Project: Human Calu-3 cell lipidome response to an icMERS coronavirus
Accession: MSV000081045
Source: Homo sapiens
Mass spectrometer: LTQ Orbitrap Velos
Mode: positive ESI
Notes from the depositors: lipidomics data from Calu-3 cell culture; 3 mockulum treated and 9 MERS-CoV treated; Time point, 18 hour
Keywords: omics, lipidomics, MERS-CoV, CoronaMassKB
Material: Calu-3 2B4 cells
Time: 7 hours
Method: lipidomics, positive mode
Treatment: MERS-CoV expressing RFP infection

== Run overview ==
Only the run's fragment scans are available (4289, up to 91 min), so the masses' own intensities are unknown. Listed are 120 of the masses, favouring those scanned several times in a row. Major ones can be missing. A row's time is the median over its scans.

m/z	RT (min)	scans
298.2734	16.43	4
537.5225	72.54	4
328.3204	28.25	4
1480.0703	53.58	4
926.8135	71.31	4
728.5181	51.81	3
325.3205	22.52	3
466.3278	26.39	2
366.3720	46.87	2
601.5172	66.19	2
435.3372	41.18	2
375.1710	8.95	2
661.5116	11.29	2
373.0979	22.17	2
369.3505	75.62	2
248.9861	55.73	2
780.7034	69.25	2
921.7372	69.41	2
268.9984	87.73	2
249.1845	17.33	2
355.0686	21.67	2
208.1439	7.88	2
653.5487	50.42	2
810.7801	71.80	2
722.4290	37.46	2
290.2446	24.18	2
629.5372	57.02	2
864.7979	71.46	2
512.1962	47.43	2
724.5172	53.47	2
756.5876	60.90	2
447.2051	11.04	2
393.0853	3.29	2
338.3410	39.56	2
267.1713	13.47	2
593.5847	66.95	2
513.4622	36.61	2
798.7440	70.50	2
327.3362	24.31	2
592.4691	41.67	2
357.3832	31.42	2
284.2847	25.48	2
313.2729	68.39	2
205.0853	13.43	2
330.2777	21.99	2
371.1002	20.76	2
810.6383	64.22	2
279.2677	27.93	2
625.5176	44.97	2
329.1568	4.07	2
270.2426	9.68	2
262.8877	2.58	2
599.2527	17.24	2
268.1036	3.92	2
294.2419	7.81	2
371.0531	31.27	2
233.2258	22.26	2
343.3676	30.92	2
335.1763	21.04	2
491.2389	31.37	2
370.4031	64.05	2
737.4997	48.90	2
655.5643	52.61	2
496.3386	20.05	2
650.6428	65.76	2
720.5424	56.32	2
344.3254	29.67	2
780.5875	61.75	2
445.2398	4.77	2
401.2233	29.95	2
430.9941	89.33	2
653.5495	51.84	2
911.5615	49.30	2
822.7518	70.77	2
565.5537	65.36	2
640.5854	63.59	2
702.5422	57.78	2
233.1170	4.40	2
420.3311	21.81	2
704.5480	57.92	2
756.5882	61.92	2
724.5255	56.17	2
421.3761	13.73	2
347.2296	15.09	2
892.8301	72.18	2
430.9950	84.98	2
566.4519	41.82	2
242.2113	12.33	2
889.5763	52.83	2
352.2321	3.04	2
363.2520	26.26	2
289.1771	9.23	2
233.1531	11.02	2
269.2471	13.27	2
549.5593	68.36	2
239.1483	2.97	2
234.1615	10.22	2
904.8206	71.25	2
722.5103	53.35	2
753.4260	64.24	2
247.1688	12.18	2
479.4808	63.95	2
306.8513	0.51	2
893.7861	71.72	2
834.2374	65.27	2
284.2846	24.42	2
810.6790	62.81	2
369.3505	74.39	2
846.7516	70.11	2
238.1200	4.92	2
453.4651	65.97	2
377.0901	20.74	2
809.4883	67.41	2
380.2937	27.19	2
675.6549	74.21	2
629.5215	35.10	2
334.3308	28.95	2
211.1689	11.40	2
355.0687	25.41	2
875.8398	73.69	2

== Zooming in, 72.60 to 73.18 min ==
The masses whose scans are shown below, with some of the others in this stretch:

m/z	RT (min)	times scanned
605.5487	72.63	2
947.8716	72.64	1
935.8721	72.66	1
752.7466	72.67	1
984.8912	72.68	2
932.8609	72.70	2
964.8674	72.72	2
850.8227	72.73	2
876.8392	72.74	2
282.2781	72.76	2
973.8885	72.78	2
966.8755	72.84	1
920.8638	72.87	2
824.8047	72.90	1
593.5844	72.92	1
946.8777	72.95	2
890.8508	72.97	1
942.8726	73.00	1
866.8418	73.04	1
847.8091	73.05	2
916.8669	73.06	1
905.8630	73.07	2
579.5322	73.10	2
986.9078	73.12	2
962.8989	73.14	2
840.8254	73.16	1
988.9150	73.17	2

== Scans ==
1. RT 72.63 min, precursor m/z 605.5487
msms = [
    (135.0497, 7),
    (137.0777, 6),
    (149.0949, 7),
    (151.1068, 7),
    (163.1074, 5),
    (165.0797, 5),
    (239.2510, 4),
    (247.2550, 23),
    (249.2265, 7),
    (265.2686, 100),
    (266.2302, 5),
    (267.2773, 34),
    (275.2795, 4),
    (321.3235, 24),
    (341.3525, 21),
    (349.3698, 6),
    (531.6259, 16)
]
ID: The ion is C39H73O4+. A better scan would help confirm this.

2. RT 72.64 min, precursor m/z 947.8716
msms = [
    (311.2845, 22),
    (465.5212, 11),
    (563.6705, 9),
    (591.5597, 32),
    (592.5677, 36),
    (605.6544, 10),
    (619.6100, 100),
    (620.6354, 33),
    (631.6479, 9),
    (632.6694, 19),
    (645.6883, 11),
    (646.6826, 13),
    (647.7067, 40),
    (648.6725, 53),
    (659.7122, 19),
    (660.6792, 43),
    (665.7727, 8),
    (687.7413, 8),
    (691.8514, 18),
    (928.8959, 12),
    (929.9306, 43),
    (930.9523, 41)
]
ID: Best ion formula, uncertain: C59H115N2O6+. This ion alone may not settle the call.
Fragment ions:
  647.7067 C45H91O+
  646.6826 C44H88NO+
  645.6883 C45H89O+
  632.6694 C43H86NO+
  631.6479 C42H83N2O+
  620.6354 C41H82NO2+
  619.6100 C40H79N2O2+
  592.5677 C38H74NO3+

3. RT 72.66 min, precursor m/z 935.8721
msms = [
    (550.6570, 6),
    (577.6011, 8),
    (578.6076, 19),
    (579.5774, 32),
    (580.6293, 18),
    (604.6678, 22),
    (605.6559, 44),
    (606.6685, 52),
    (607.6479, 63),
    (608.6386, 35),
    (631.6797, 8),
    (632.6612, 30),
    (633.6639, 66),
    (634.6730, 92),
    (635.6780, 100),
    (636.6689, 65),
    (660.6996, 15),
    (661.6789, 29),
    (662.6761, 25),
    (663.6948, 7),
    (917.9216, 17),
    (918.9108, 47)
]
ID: Best ion formula, uncertain: C58H115N2O6+.
Fragment ions:
  660.6996 C45H90NO+
  635.6780 C42H87N2O+
  633.6639 C42H85N2O+
  607.6479 C40H83N2O+
  605.6559 C42H85O+
  577.6011 C38H77N2O+

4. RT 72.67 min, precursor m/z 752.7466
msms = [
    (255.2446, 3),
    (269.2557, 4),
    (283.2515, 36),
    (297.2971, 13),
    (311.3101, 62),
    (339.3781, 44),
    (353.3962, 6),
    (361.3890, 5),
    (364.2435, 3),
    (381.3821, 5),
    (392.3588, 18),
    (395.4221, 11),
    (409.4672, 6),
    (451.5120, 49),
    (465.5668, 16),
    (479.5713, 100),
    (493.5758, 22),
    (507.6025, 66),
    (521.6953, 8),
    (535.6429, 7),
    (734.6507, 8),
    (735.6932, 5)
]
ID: Best ion formula, uncertain: C48H98NO4+. A better scan would help confirm this. Some main peaks are unassigned, so the spectrum may be mixed.

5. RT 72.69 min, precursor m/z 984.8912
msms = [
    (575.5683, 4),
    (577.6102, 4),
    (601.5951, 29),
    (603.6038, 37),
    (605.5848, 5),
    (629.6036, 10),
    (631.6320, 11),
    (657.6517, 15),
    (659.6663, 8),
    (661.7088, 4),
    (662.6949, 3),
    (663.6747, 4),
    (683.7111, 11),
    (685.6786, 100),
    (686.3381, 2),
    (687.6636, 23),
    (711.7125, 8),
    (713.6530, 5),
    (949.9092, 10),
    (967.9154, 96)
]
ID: Best ion formula, uncertain: C63H118NO6+. A better scan would help confirm this.

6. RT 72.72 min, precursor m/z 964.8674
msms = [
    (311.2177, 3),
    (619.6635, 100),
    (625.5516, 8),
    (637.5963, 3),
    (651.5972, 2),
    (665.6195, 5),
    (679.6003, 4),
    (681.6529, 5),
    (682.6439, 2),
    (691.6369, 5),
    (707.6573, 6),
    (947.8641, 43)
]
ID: Best ion formula, uncertain: C63H114NO5+. A better scan would help confirm this.
Fragment ions:
  947.8641 C63H113NO4+•
  691.6369 C48H83O2+
  681.6529 C47H85O2+
  679.6003 C46H79O3+
  665.6195 C46H81O2+
  625.5516 C42H73O3+

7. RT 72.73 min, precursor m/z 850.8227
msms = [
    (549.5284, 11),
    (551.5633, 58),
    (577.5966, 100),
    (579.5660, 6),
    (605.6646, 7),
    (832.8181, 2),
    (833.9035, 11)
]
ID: Best ion formula, uncertain: C54H108NO5+. A better scan would help confirm this.

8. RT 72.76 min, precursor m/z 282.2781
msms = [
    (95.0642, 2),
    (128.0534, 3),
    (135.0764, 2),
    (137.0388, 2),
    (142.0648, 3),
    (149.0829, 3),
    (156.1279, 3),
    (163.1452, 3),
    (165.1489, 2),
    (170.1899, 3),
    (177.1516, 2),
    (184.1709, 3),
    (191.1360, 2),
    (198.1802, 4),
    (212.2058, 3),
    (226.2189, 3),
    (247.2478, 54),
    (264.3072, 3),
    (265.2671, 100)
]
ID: The ion is C18H36NO+. A better scan would help confirm this. Some main peaks are unassigned, so the spectrum may be mixed.

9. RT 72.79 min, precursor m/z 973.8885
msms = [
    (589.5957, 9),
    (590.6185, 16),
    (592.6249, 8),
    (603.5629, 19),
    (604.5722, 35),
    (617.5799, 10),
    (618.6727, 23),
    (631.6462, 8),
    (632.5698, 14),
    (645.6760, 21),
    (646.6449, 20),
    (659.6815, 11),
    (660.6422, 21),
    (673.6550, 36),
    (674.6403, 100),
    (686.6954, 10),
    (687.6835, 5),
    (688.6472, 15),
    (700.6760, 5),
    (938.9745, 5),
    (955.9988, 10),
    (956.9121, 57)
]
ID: Best ion formula, uncertain: C61H117N2O6+. This ion alone may not settle the call.

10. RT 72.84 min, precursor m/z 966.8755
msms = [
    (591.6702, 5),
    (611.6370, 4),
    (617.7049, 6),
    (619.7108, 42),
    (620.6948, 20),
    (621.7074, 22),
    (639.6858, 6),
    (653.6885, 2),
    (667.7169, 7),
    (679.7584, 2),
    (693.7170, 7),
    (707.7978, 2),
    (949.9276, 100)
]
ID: Best ion formula, uncertain: C63H114NO5+. What was isolated is the M+2 isotope of that ion.

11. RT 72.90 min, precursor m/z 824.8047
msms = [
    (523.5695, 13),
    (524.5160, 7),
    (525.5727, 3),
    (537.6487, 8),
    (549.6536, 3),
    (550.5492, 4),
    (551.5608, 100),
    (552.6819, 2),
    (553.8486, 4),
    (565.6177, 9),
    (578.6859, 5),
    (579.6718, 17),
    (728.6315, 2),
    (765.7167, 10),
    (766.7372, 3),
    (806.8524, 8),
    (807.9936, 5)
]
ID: Best ion formula, uncertain: C52H106NO5+.

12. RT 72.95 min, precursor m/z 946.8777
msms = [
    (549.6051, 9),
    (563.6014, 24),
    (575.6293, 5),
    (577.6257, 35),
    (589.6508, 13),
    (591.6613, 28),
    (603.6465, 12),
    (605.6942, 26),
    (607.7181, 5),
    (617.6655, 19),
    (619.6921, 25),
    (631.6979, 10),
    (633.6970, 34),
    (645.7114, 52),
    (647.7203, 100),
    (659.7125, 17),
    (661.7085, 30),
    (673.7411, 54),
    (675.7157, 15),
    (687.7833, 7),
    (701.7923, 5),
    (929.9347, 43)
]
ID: Best ion formula, uncertain: C60H116NO6+.

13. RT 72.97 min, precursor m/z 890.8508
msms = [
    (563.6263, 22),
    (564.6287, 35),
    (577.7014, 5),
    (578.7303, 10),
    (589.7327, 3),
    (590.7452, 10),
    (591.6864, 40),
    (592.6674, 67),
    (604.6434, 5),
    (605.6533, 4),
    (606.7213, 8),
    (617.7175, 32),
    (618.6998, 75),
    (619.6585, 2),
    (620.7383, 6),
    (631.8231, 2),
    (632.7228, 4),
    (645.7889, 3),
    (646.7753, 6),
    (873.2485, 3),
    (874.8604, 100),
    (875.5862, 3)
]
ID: Best ion formula, uncertain: C57H112NO5+.

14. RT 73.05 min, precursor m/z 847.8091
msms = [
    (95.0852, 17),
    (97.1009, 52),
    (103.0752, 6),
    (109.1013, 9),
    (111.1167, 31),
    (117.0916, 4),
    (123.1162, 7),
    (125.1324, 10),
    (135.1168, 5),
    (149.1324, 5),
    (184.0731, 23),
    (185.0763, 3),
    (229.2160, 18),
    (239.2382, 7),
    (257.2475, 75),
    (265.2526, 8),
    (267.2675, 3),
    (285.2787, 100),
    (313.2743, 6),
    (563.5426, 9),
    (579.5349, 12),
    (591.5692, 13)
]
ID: Best ion formula, uncertain: C55H107O5+.
Fragment ions:
  591.5692 C39H75O3+
  579.5349 C37H71O4+
  313.2743 C19H37O3+
  285.2787 C18H37O2+
  265.2526 C18H33O+
  257.2475 C16H33O2+
  229.2160 C14H29O2+
  149.1324 C11H17+
  135.1168 C10H15+
  125.1324 C9H17+
  123.1162 C9H15+
  117.0916 C6H13O2+
  111.1167 C8H15+
  109.1013 C8H13+
  103.0752 C5H11O2+
  97.1009 C7H13+
  95.0852 C7H11+

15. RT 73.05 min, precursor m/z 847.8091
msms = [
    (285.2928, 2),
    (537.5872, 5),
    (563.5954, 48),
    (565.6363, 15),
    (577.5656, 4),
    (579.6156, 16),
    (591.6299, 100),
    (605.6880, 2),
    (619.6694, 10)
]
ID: Best ion formula, uncertain: C55H107O5+. A better scan would help confirm this.

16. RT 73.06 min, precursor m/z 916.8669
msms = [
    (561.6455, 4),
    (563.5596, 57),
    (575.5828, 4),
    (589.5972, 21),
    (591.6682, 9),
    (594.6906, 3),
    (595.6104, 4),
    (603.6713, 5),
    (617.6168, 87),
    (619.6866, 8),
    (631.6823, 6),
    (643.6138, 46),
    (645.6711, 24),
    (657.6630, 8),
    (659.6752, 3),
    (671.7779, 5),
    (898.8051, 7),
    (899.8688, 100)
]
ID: Best ion formula, uncertain: C59H114NO5+.

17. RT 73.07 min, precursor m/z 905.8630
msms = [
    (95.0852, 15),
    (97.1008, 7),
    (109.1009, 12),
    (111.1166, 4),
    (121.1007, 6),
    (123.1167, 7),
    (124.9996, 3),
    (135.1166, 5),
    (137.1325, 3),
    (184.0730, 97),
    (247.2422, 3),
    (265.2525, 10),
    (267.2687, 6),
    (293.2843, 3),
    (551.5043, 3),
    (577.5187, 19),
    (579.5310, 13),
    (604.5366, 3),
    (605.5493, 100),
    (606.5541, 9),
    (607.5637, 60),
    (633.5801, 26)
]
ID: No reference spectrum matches. No confident formula. Fragments with one fitting formula: 135.1166 C10H15+, 123.1167 C9H15+, 121.1007 C9H13+, 109.1009 C8H13+, 97.1008 C7H13+, 95.0852 C7H11+.

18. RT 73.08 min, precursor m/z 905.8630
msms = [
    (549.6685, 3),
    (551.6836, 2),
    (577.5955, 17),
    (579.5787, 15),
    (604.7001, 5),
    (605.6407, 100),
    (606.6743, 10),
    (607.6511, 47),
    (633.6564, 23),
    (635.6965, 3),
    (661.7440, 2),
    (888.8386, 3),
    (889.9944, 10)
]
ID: Best ion formula, uncertain: C57H113N2O5+. A better scan would help confirm this.

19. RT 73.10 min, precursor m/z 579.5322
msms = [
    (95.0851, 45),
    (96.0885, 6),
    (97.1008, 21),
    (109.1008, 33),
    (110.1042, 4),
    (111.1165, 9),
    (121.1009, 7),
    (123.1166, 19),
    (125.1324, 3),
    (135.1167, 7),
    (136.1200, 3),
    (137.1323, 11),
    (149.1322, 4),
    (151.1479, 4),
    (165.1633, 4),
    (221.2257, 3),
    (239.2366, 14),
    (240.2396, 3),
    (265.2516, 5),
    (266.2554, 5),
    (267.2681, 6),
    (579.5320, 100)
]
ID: Best ion formula, uncertain: C37H71O4+.
Fragment ions:
  579.5320 C37H71O4+ (precursor)
  267.2681 C18H35O+
  265.2516 C18H33O+
  239.2366 C16H31O+
  221.2257 C16H29+
  165.1633 C12H21+
  151.1479 C11H19+
  149.1322 C11H17+
  137.1323 C10H17+
  135.1167 C10H15+
  125.1324 C9H17+
  123.1166 C9H15+
  121.1009 C9H13+
  111.1165 C8H15+
  109.1008 C8H13+
  97.1008 C7H13+
  95.0851 C7H11+

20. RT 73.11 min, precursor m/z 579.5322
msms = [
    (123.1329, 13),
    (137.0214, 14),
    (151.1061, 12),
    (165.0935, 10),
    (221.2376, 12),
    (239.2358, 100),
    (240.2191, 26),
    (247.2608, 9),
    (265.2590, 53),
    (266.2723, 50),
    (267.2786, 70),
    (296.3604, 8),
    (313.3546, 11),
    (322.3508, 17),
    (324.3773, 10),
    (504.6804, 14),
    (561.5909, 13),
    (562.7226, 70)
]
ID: The ion is C37H71O4+. A better scan would help confirm this.

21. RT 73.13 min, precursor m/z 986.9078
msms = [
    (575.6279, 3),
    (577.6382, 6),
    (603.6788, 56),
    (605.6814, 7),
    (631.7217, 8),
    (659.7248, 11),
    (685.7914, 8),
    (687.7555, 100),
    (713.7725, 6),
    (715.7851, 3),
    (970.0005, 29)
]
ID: Best ion formula, uncertain: C63H120NO6+.

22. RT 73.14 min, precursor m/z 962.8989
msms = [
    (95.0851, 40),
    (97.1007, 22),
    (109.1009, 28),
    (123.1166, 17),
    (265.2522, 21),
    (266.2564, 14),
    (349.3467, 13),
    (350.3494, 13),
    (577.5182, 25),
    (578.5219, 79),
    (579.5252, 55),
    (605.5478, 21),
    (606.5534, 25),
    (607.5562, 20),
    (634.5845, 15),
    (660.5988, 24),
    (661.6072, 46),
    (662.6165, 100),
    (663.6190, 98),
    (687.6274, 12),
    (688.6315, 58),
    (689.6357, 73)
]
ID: Best ion formula, uncertain: C61H118NO6+. What was isolated is the M+2 isotope of that ion.

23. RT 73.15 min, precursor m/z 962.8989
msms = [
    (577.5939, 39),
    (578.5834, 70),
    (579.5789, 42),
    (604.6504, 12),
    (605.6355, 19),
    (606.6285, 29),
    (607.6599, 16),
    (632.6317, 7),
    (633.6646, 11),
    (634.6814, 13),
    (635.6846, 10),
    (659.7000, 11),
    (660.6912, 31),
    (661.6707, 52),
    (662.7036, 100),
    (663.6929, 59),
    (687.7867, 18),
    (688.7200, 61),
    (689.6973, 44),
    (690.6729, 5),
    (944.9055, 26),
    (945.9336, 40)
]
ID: The ion is C61H118NO6+. What was isolated is the M+2 isotope of that ion.

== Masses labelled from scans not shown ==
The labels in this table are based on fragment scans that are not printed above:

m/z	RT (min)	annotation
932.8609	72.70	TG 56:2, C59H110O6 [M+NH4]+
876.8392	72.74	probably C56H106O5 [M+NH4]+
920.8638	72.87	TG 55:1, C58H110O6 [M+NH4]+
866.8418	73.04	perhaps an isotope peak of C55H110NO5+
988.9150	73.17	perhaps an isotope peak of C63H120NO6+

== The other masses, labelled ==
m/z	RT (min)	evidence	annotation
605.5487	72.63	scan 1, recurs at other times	probably C39H73O4+ (perhaps background, or a peak's tail)
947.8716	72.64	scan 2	tentatively C59H115N2O6+
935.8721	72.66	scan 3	tentatively C58H115N2O6+
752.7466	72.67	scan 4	tentatively C48H98NO4+ (the spectrum may be mixed)
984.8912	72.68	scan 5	tentatively C63H118NO6+
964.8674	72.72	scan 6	tentatively C63H114NO5+
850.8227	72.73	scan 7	tentatively C54H108NO5+
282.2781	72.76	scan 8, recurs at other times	probably C18H36NO+ (the spectrum may be mixed) (perhaps background, or a peak's tail)
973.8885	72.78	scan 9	tentatively C61H117N2O6+
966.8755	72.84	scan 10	perhaps an isotope peak of C63H114NO5+
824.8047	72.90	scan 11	tentatively C52H106NO5+
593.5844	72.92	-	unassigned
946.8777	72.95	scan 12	tentatively C60H116NO6+
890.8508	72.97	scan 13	tentatively C57H112NO5+
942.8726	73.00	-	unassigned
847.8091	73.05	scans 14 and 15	tentatively C55H107O5+
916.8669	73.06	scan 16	tentatively C59H114NO5+
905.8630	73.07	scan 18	tentatively C57H113N2O5+
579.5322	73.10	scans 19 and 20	tentatively C37H71O4+
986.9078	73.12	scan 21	tentatively C63H120NO6+
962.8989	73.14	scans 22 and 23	perhaps an isotope peak of C61H118NO6+
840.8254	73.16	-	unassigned